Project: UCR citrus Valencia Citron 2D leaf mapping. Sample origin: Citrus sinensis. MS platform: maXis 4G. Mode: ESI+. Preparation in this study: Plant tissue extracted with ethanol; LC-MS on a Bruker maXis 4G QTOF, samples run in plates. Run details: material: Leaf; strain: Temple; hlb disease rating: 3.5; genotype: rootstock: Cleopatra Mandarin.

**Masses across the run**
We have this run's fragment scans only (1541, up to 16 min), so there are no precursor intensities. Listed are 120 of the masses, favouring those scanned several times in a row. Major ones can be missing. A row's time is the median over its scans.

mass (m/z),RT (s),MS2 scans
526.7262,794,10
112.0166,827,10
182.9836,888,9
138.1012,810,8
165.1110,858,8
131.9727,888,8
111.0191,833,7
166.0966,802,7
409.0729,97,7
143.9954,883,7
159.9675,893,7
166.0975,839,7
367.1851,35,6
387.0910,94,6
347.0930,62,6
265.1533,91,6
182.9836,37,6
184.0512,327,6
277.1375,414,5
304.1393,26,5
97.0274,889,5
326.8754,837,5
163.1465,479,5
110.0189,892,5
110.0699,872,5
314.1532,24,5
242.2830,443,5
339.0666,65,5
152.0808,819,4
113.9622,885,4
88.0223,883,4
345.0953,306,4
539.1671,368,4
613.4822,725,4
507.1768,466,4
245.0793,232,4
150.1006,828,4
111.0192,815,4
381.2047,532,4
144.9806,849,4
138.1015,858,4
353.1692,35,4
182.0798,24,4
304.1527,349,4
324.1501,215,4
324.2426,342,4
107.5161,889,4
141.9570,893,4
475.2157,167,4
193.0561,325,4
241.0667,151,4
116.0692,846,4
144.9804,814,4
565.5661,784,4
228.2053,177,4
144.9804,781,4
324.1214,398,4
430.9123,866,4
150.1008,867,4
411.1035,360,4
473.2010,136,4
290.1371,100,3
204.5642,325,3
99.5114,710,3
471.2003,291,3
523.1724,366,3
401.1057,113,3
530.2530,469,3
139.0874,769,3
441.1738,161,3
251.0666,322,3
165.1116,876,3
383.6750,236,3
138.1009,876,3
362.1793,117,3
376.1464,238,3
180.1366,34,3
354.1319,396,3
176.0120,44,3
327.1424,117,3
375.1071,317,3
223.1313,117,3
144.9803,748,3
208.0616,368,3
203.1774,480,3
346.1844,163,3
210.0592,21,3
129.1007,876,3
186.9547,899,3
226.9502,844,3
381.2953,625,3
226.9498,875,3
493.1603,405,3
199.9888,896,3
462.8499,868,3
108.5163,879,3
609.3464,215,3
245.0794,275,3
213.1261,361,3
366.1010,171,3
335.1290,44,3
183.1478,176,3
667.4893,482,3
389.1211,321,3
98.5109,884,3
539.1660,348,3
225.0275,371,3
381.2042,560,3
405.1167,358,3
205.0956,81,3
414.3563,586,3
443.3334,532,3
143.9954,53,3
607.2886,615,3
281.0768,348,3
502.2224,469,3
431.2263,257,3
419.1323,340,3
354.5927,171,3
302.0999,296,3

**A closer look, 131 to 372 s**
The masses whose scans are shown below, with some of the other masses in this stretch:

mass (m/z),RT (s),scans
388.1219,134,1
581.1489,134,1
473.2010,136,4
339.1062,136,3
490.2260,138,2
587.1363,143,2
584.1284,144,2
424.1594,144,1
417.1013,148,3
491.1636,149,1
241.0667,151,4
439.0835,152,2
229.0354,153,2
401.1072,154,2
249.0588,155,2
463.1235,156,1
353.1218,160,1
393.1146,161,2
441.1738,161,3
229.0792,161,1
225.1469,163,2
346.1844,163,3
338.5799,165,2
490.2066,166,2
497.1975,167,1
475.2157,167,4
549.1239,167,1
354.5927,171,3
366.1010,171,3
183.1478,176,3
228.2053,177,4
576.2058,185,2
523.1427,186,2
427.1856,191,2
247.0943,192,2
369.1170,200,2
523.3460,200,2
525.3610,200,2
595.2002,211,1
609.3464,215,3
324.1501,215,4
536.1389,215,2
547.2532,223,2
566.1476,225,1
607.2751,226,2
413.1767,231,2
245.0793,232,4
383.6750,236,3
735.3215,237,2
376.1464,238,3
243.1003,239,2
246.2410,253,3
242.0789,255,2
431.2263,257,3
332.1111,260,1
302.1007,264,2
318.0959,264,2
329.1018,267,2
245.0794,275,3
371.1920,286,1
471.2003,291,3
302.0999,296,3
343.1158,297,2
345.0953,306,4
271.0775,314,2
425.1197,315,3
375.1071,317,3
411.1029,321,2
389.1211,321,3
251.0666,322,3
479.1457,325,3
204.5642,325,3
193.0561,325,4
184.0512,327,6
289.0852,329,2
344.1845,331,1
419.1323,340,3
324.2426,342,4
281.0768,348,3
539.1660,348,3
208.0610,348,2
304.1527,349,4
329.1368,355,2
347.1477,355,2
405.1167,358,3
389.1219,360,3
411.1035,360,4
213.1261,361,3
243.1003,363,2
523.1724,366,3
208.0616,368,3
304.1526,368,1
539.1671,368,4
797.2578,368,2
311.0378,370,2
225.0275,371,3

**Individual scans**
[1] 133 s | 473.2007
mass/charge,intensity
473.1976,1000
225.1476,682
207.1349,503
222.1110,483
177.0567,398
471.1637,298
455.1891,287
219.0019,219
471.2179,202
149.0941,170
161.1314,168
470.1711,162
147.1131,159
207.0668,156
Tentative composition C22H33O11+. This scan alone may not settle the call. Some main peaks are unassigned, so the spectrum may be mixed.

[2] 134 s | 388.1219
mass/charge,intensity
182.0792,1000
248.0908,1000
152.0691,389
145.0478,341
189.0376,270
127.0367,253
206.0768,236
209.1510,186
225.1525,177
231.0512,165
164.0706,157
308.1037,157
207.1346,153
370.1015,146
Tentative composition C16H22NO10+. This scan alone may not settle the call.
Assigned peaks:
152.0691: C8H10NO2+
164.0706: C9H10NO2+
189.0376: C7H9O6+
231.0512: C9H11O7+
248.0908: C13H14NO4+

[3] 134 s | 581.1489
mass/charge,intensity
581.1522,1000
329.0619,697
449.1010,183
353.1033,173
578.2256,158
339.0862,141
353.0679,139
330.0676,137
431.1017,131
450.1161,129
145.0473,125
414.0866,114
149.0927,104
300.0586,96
Ion formula C26H29O15+; adduct and structure open.

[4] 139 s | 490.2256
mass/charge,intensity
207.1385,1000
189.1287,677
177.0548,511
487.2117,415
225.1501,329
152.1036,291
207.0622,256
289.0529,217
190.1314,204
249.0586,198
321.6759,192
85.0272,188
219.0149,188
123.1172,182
Tentative composition C22H36NO11+. This scan alone may not settle the call.
Assigned peaks:
85.0272: C4H5O2+
123.1172: C9H15+
177.0548: C10H9O3+
189.1287: C13H17O+
207.1385: C13H19O2+
219.0149: C7H7O8+
225.1501: C13H21O3+
249.0586: C9H13O8+
289.0529: C11H13O9+

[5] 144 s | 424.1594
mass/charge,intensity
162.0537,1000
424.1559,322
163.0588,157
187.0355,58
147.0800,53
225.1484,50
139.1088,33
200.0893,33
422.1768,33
Tentative composition C20H26NO9+.
Assigned peaks:
147.0800: C10H11O+
162.0537: C9H8NO2+
225.1484: C13H21O3+
424.1559: C20H26NO9+ precursor

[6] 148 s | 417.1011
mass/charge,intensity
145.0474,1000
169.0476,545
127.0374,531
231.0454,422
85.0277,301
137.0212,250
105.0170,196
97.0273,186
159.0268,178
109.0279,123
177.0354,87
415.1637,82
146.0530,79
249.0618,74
Tentative composition C17H21O12+. This scan alone may not settle the call. Some main peaks are unassigned, so the spectrum may be mixed.

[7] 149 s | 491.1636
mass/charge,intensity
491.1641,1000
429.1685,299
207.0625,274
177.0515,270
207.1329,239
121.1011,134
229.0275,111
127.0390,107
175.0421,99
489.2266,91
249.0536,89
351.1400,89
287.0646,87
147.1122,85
By mass alone: 121.1011 C9H13+.

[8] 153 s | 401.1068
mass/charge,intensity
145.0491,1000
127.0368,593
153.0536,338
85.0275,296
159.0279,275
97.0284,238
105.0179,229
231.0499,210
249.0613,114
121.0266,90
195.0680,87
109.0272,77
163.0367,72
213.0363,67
C17H21O11+; most likely C17H20O11 as [M+H]+. No structure assigned. Class: Organooxygen compounds.
Assigned peaks:
85.0275: C4H5O2+
97.0284: C5H5O2+
105.0179: C3H5O4+
109.0272: C6H5O2+
145.0491: C6H9O4+
153.0536: C8H9O3+
159.0279: C6H7O5+
231.0499: C9H11O7+
249.0613: C9H13O8+
Candidates for C17H20O11 [M+H]+, with the chance of each:
COC(=O)c1ccccc1OC1OC(COC(=O)CC(=O)O)C(O)C(O)C1O (in silico), p=0.18
none of these, p=0.82

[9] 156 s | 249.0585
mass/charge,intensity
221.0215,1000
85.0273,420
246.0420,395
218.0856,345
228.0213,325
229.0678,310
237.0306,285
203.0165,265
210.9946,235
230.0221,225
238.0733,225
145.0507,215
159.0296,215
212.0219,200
Tentative composition C9H13O8+. This scan alone may not settle the call. Some main peaks are unassigned, so the spectrum may be mixed.

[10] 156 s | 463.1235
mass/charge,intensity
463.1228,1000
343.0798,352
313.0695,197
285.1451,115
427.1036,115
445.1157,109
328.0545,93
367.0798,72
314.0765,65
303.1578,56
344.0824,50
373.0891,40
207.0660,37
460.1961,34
Ion formula C22H23O11+; adduct and structure open. Class: Flavonoids.
Assigned peaks:
207.0660: C11H11O4+
313.0695: C17H13O6+
343.0798: C18H15O7+
367.0798: C20H15O7+
373.0891: C19H17O8+
427.1036: C22H19O9+
445.1157: C22H21O10+
463.1228: C22H23O11+ precursor

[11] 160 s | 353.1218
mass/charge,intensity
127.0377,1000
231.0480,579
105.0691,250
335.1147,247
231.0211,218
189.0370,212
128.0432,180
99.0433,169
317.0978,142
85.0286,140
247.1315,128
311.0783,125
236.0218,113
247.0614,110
Tentative composition C17H21O8+. This scan alone may not settle the call.
Assigned peaks:
85.0286: C4H5O2+
99.0433: C5H7O2+
105.0691: C8H9+
127.0377: C6H7O3+
231.0480: C9H11O7+
247.0614: C13H11O5+
247.1315: C15H19O3+
311.0783: C14H15O8+
335.1147: C17H19O7+

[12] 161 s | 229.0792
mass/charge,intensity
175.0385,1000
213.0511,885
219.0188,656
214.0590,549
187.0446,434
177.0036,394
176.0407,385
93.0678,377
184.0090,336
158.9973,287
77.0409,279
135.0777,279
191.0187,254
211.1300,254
No annotation.

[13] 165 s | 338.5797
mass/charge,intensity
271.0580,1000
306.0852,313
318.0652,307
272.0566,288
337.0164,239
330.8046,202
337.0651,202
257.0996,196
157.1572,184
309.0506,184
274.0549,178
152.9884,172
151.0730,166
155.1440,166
Unknown.

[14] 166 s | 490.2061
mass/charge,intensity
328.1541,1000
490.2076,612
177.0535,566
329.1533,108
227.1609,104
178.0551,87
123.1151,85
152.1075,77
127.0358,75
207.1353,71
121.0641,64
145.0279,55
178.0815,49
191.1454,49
C25H32NO9+; most likely C25H31NO9 as [M+H]+. No structure assigned.
Assigned peaks:
121.0641: C8H9O+
145.0279: C9H5O2+
152.1075: C9H14NO+
177.0535: C10H9O3+
328.1541: C19H22NO4+
329.1533: C23H21O2+
490.2076: C25H32NO9+ precursor

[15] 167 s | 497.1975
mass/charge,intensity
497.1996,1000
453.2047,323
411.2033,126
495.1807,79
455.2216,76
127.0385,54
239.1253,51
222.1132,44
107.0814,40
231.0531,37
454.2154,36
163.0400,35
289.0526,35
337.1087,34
Tentative composition C22H34NaO11+. Another ion of the same compound would help confirm this.

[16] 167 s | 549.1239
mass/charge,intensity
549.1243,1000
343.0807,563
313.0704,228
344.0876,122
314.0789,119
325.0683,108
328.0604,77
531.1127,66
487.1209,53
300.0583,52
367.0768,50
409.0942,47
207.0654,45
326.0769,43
C25H25O14+; most likely C25H24O14 as [M+H]+. No structure assigned.
Assigned peaks:
207.0654: C11H11O4+
313.0704: C17H13O6+
325.0683: C18H13O6+
343.0807: C18H15O7+
487.1209: C24H23O11+
531.1127: C25H23O13+
549.1243: C25H25O14+ precursor

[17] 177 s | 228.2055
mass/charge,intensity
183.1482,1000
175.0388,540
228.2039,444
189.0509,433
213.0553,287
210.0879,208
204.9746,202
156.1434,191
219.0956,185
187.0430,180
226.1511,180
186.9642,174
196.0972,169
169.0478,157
Precursor loses C2H7N to 183.1482.

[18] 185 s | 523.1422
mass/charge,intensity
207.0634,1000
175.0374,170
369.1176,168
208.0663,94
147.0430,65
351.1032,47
C24H27O13+; most likely C24H26O13 as [M+H]+. No structure assigned. Class: Organooxygen compounds.
Assigned peaks:
147.0430: C9H7O2+
175.0374: C10H7O3+
207.0634: C11H11O4+
369.1176: C17H21O9+

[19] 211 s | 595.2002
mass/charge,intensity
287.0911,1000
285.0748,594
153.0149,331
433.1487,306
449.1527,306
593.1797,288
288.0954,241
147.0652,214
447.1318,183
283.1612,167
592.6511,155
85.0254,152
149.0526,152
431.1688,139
Tentative composition C28H35O14+.
Assigned peaks:
147.0652: C6H11O4+
285.0748: C16H13O5+
287.0911: C16H15O5+
431.1688: C23H27O8+
433.1487: C22H25O9+
447.1318: C22H23O10+

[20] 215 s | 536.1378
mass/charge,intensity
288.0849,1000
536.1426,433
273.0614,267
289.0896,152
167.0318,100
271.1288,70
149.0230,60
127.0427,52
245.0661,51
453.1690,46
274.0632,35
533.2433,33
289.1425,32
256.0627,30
C24H26NO13+; most likely C24H25NO13 as [M+H]+. No structure assigned.
Assigned peaks:
149.0230: C8H5O3+
245.0661: C10H13O7+
273.0614: C11H13O8+
288.0849: C15H14NO5+
536.1426: C24H26NO13+ precursor

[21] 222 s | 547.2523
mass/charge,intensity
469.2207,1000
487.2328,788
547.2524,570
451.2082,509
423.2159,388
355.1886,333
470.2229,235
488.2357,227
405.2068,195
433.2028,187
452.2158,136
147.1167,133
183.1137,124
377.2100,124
Ion formula C29H39O10+; adduct and structure open.
Assigned peaks:
147.1167: C11H15+
355.1886: C22H27O4+
377.2100: C25H29O3+
405.2068: C26H29O4+
423.2159: C26H31O5+
451.2082: C27H31O6+
469.2207: C27H33O7+
487.2328: C27H35O8+
547.2524: C29H39O10+ precursor

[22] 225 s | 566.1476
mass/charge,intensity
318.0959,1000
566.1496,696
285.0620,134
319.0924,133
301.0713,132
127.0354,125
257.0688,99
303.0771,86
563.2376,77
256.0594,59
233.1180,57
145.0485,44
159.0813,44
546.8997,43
Tentative composition C23H29NNaO14+.
Assigned peaks:
127.0354: C4H8NaO3+
145.0485: C6H9O4+
159.0813: C11H11O+
233.1180: C14H17O3+
285.0620: C12H13O8+
301.0713: C16H13O6+
319.0924: C18H16NaO4+
566.1496: C23H29NNaO14+ precursor

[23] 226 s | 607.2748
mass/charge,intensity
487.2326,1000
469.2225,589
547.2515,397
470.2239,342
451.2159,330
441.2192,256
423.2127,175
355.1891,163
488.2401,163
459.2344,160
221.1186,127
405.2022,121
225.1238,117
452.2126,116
C31H43O12+; most likely C31H42O12 as [M+H]+. No structure assigned.
Assigned peaks:
221.1186: C13H17O3+
355.1891: C22H27O4+
423.2127: C26H31O5+
451.2159: C20H35O11+
459.2344: C26H35O7+
469.2225: C27H33O7+
487.2326: C27H35O8+
547.2515: C29H39O10+

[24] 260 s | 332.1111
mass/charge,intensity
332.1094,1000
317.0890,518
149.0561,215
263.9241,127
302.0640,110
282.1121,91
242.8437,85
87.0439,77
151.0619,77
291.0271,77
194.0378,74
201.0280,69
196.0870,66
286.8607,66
C17H18NO6+; most likely C17H17NO6 as [M+H]+. No structure assigned. Class: Quinolines and derivatives. This scan alone may not settle the call.
Assigned peaks:
87.0439: C4H7O2+
302.0640: C15H12NO6+
332.1094: C17H18NO6+ precursor

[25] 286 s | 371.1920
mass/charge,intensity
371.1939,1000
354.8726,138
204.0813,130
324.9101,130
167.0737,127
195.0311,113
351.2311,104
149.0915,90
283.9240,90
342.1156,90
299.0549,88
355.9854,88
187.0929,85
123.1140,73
Tentative composition C19H28N2NaO4+. Another ion of the same compound would help confirm this.

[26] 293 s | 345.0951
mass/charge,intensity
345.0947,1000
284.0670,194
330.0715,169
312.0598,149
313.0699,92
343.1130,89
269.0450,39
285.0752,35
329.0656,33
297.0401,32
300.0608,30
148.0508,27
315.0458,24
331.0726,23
C18H17O7+; most likely C18H16O7 as [M+H]+. No structure assigned. Class: Flavonoids.
Assigned peaks:
269.0450: C15H9O5+
285.0752: C16H13O5+
297.0401: C16H9O6+
313.0699: C17H13O6+
329.0656: C17H13O7+
345.0947: C18H17O7+ precursor
Candidates for C18H16O7 [M+H]+, with the chance of each:
Cirsilineol, COc1cc(-c2cc(=O)c3c(O)c(OC)c(OC)cc3o2)ccc1O, p=0.50
Eupatorin, COc1ccc(-c2cc(=O)c3c(O)c(OC)c(OC)cc3o2)cc1O, p=0.31
none of these, p=0.19

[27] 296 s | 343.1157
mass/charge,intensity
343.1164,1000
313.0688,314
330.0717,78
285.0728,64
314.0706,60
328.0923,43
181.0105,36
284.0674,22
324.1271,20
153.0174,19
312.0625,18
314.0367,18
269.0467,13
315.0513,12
C19H19O6+; most likely C19H18O6 as [M+H]+. No structure assigned. This scan alone may not settle the call.
Assigned peaks:
153.0174: C7H5O4+
285.0728: C16H13O5+
313.0688: C17H13O6+
343.1164: C19H19O6+ precursor

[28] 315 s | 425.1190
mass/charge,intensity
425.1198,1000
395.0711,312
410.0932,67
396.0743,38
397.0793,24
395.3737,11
C21H22NaO8+; most likely C21H22O8 as [M+Na]+. No structure assigned. This scan alone may not settle the call.
Assigned peaks:
395.0711: C19H16NaO8+
425.1198: C21H22NaO8+ precursor

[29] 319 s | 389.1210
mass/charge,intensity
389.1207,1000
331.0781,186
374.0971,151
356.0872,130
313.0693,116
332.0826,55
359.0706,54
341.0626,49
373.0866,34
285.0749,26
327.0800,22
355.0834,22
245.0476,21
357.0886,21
[M+H]+ of C20H20O8. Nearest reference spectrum Artemetin, COc1ccc(-c2oc3cc(OC)c(OC)c(O)c3c(=O)c2OC)cc1OC; the fit is partial, so an isomer is as likely.
Assigned peaks:
285.0749: C16H13O5+
313.0693: C17H13O6+
331.0781: C17H15O7+
341.0626: C18H13O7+
355.0834: C19H15O7+
389.1207: C20H21O8+ precursor

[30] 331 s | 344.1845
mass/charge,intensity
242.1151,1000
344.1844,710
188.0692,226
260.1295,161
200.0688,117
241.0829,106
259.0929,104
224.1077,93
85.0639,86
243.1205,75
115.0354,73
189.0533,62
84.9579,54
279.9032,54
Ion formula C20H26NO4+; adduct and structure open.
Assigned peaks:
85.0639: C5H9O+
188.0692: C11H10NO2+
189.0533: C11H9O3+
200.0688: C12H10NO2+
224.1077: C15H14NO+
242.1151: C15H16NO2+
260.1295: C15H18NO3+
344.1844: C20H26NO4+ precursor

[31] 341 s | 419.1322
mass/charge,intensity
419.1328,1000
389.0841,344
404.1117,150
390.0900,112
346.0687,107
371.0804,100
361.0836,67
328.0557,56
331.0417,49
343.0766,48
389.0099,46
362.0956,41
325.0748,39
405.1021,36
C21H23O9+; most likely C21H22O9 as [M+H]+. No structure assigned. Class: Flavonoids.
Assigned peaks:
331.0417: C16H11O8+
389.0841: C19H17O9+
419.1328: C21H23O9+ precursor
Candidates for C21H22O9 [M+H]+, with the chance of each:
Natsudaidain, COc1ccc(-c2oc3c(OC)c(OC)c(OC)c(OC)c3c(=O)c2O)cc1OC, p=0.07
8-Hydroxy-3,5,7,3',4',5'-hexamethoxyflavone, COc1cc(-c2oc3c(O)c(OC)cc(OC)c3c(=O)c2OC)cc(OC)c1OC, p=0.05
7-Hydroxy-3,3',4',5,6,8-hexamethoxyflavone, COc1ccc(-c2oc3c(OC)c(O)c(OC)c(OC)c3c(=O)c2OC)cc1OC, p=0.03
none of these, p=0.85

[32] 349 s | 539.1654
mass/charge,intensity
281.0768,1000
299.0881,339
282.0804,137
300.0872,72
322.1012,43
Ion formula C30H28NaO8+; adduct and structure open.
Assigned peaks:
281.0768: C15H14NaO4+
299.0881: C15H16NaO5+

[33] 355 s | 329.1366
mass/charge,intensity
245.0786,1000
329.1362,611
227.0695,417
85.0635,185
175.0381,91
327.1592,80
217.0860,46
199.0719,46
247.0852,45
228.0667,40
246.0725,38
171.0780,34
Ion formula C19H21O5+; adduct and structure open.
Assigned peaks:
85.0635: C5H9O+
175.0381: C10H7O3+
217.0860: C13H13O3+
227.0695: C14H11O3+
245.0786: C14H13O4+
329.1362: C19H21O5+ precursor
Candidates for C19H22O6 [M+H-H2O]+, with the chance of each:
CC(C)CC(=O)OC1C(O)c2c(ccc3ccc(=O)oc23)OC1(C)C, p=0.13
none of these, p=0.87

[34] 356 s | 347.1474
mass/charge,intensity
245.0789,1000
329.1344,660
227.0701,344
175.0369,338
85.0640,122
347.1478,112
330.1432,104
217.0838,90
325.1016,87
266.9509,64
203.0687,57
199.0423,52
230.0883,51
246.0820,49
C19H23O6+; most likely C19H22O6 as [M+H]+. No structure assigned. Class: Coumarins and derivatives. This scan alone may not settle the call.
Assigned peaks:
85.0640: C5H9O+
203.0687: C12H11O3+
217.0838: C13H13O3+
227.0701: C14H11O3+
245.0789: C14H13O4+
347.1478: C19H23O6+ precursor
Candidates for C19H22O6 [M+H]+, with the chance of each:
CC(C)CC(=O)OC1C(O)c2c(ccc3ccc(=O)oc23)OC1(C)C, p=0.19
CCC(C)C(=O)OC1C(O)c2c(ccc3ccc(=O)oc23)OC1(C)C, p=0.04
none of these, p=0.77

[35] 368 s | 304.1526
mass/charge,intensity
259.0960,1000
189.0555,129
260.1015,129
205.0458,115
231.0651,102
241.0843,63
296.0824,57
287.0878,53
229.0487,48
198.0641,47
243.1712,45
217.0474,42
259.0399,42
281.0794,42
Tentative composition C17H22NO4+.
Assigned peaks:
189.0555: C11H9O3+
217.0474: C12H9O4+
231.0651: C13H11O4+
241.0843: C15H13O3+
259.0960: C15H15O4+

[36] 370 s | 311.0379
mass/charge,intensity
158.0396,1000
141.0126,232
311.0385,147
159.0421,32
C14H9ClF2N2O2, seen as [M+H]+; assigned to Diflubenzuron, O=C(NC(=O)c1c(F)cccc1F)Nc1ccc(Cl)cc1. Class: Benzene and substituted derivatives.
Candidates for C14H9ClF2N2O2 [M+H]+, with the chance of each:
Diflubenzuron, O=C(NC(=O)c1c(F)cccc1F)Nc1ccc(Cl)cc1, p=0.93
none of these, p=0.07

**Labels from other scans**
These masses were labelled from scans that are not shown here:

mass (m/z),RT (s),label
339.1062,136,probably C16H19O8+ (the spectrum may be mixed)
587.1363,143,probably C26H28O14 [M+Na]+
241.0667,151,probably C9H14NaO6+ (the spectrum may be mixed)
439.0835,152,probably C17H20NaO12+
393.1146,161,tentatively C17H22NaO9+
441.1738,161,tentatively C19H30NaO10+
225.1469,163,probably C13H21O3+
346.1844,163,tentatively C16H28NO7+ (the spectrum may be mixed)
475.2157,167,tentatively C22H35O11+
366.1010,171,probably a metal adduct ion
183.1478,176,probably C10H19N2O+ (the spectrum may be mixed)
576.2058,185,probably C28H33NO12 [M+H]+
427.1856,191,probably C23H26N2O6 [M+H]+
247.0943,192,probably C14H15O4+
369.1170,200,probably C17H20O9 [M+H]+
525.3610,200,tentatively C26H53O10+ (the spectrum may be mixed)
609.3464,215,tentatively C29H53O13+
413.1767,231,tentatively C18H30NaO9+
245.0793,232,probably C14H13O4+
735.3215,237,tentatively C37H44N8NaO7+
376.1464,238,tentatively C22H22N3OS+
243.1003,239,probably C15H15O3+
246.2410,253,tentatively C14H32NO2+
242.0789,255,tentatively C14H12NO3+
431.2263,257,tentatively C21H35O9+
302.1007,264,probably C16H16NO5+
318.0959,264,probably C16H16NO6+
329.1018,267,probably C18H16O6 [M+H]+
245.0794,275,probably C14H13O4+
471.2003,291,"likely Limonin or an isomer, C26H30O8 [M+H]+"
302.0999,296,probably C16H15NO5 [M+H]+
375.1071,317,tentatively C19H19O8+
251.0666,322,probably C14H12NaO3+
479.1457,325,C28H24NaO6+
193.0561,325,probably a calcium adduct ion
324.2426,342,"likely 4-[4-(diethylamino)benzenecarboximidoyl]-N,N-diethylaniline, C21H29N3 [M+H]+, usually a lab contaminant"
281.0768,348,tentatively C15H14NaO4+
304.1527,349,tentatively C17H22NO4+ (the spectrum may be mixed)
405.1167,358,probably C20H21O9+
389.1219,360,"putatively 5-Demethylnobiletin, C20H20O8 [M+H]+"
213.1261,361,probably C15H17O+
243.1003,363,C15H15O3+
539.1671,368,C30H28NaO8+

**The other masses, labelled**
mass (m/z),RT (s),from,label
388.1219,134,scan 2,tentatively C16H22NO10+
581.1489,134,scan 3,probably C26H29O15+
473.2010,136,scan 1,tentatively C22H33O11+ (the spectrum may be mixed)
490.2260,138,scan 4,tentatively C22H36NO11+
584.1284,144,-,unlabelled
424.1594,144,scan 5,tentatively C20H26NO9+
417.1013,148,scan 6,tentatively C17H21O12+ (the spectrum may be mixed)
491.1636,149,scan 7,unlabelled
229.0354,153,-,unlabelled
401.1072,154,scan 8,probably C17H20O11 [M+H]+
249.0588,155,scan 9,tentatively C9H13O8+ (the spectrum may be mixed)
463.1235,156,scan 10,C22H23O11+
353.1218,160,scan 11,tentatively C17H21O8+
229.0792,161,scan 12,unlabelled
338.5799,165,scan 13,unlabelled
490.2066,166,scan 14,probably C25H31NO9 [M+H]+
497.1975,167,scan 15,tentatively C22H34NaO11+
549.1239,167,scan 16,probably C25H24O14 [M+H]+
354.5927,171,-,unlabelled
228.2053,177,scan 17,unlabelled
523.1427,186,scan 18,probably C24H26O13 [M+H]+
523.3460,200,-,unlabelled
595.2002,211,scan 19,tentatively C28H35O14+
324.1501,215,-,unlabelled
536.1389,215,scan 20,probably C24H25NO13 [M+H]+
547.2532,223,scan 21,C29H39O10+
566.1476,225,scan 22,tentatively C23H29NNaO14+
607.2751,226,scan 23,probably C31H42O12 [M+H]+
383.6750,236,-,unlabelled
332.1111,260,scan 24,probably C17H17NO6 [M+H]+
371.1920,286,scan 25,tentatively C19H28N2NaO4+
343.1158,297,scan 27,probably C19H18O6 [M+H]+
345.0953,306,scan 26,probably C18H16O7 [M+H]+
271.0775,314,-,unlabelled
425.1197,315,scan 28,probably C21H22O8 [M+Na]+
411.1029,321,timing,probably [M+Na]+ of the molecule that gives 389.1211 (tentatively Artemetin or an isomer)
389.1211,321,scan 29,"tentatively Artemetin or an isomer, C20H20O8 [M+H]+"
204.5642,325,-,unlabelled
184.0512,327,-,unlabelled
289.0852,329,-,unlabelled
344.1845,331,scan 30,C20H26NO4+
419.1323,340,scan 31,probably C21H22O9 [M+H]+
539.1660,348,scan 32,C30H28NaO8+
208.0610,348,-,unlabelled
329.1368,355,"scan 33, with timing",probably [M+H-H2O]+ of the molecule that gives 347.1477 (C19H22O6)
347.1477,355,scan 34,probably C19H22O6 [M+H]+
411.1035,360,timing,probably [M+Na]+ of the molecule that gives 389.1219 (putatively 5-Demethylnobiletin)
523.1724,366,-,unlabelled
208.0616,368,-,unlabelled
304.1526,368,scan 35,tentatively C17H22NO4+
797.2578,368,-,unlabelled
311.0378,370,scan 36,"Diflubenzuron, C14H9ClF2N2O2 [M+H]+"
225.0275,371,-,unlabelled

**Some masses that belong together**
- At 321 s, 2 masses probably come from one molecule, tentatively Artemetin or an isomer (C20H20O8): 389.1211 [M+H]+ and 411.1029 [M+Na]+.
- At 355 s, 2 masses probably come from one molecule, C19H22O6: 347.1477 [M+H]+ and 329.1368 [M+H-H2O]+.
- At 360 s, 2 masses probably come from one molecule, putatively 5-Demethylnobiletin (C20H20O8): 389.1219 [M+H]+ and 411.1035 [M+Na]+.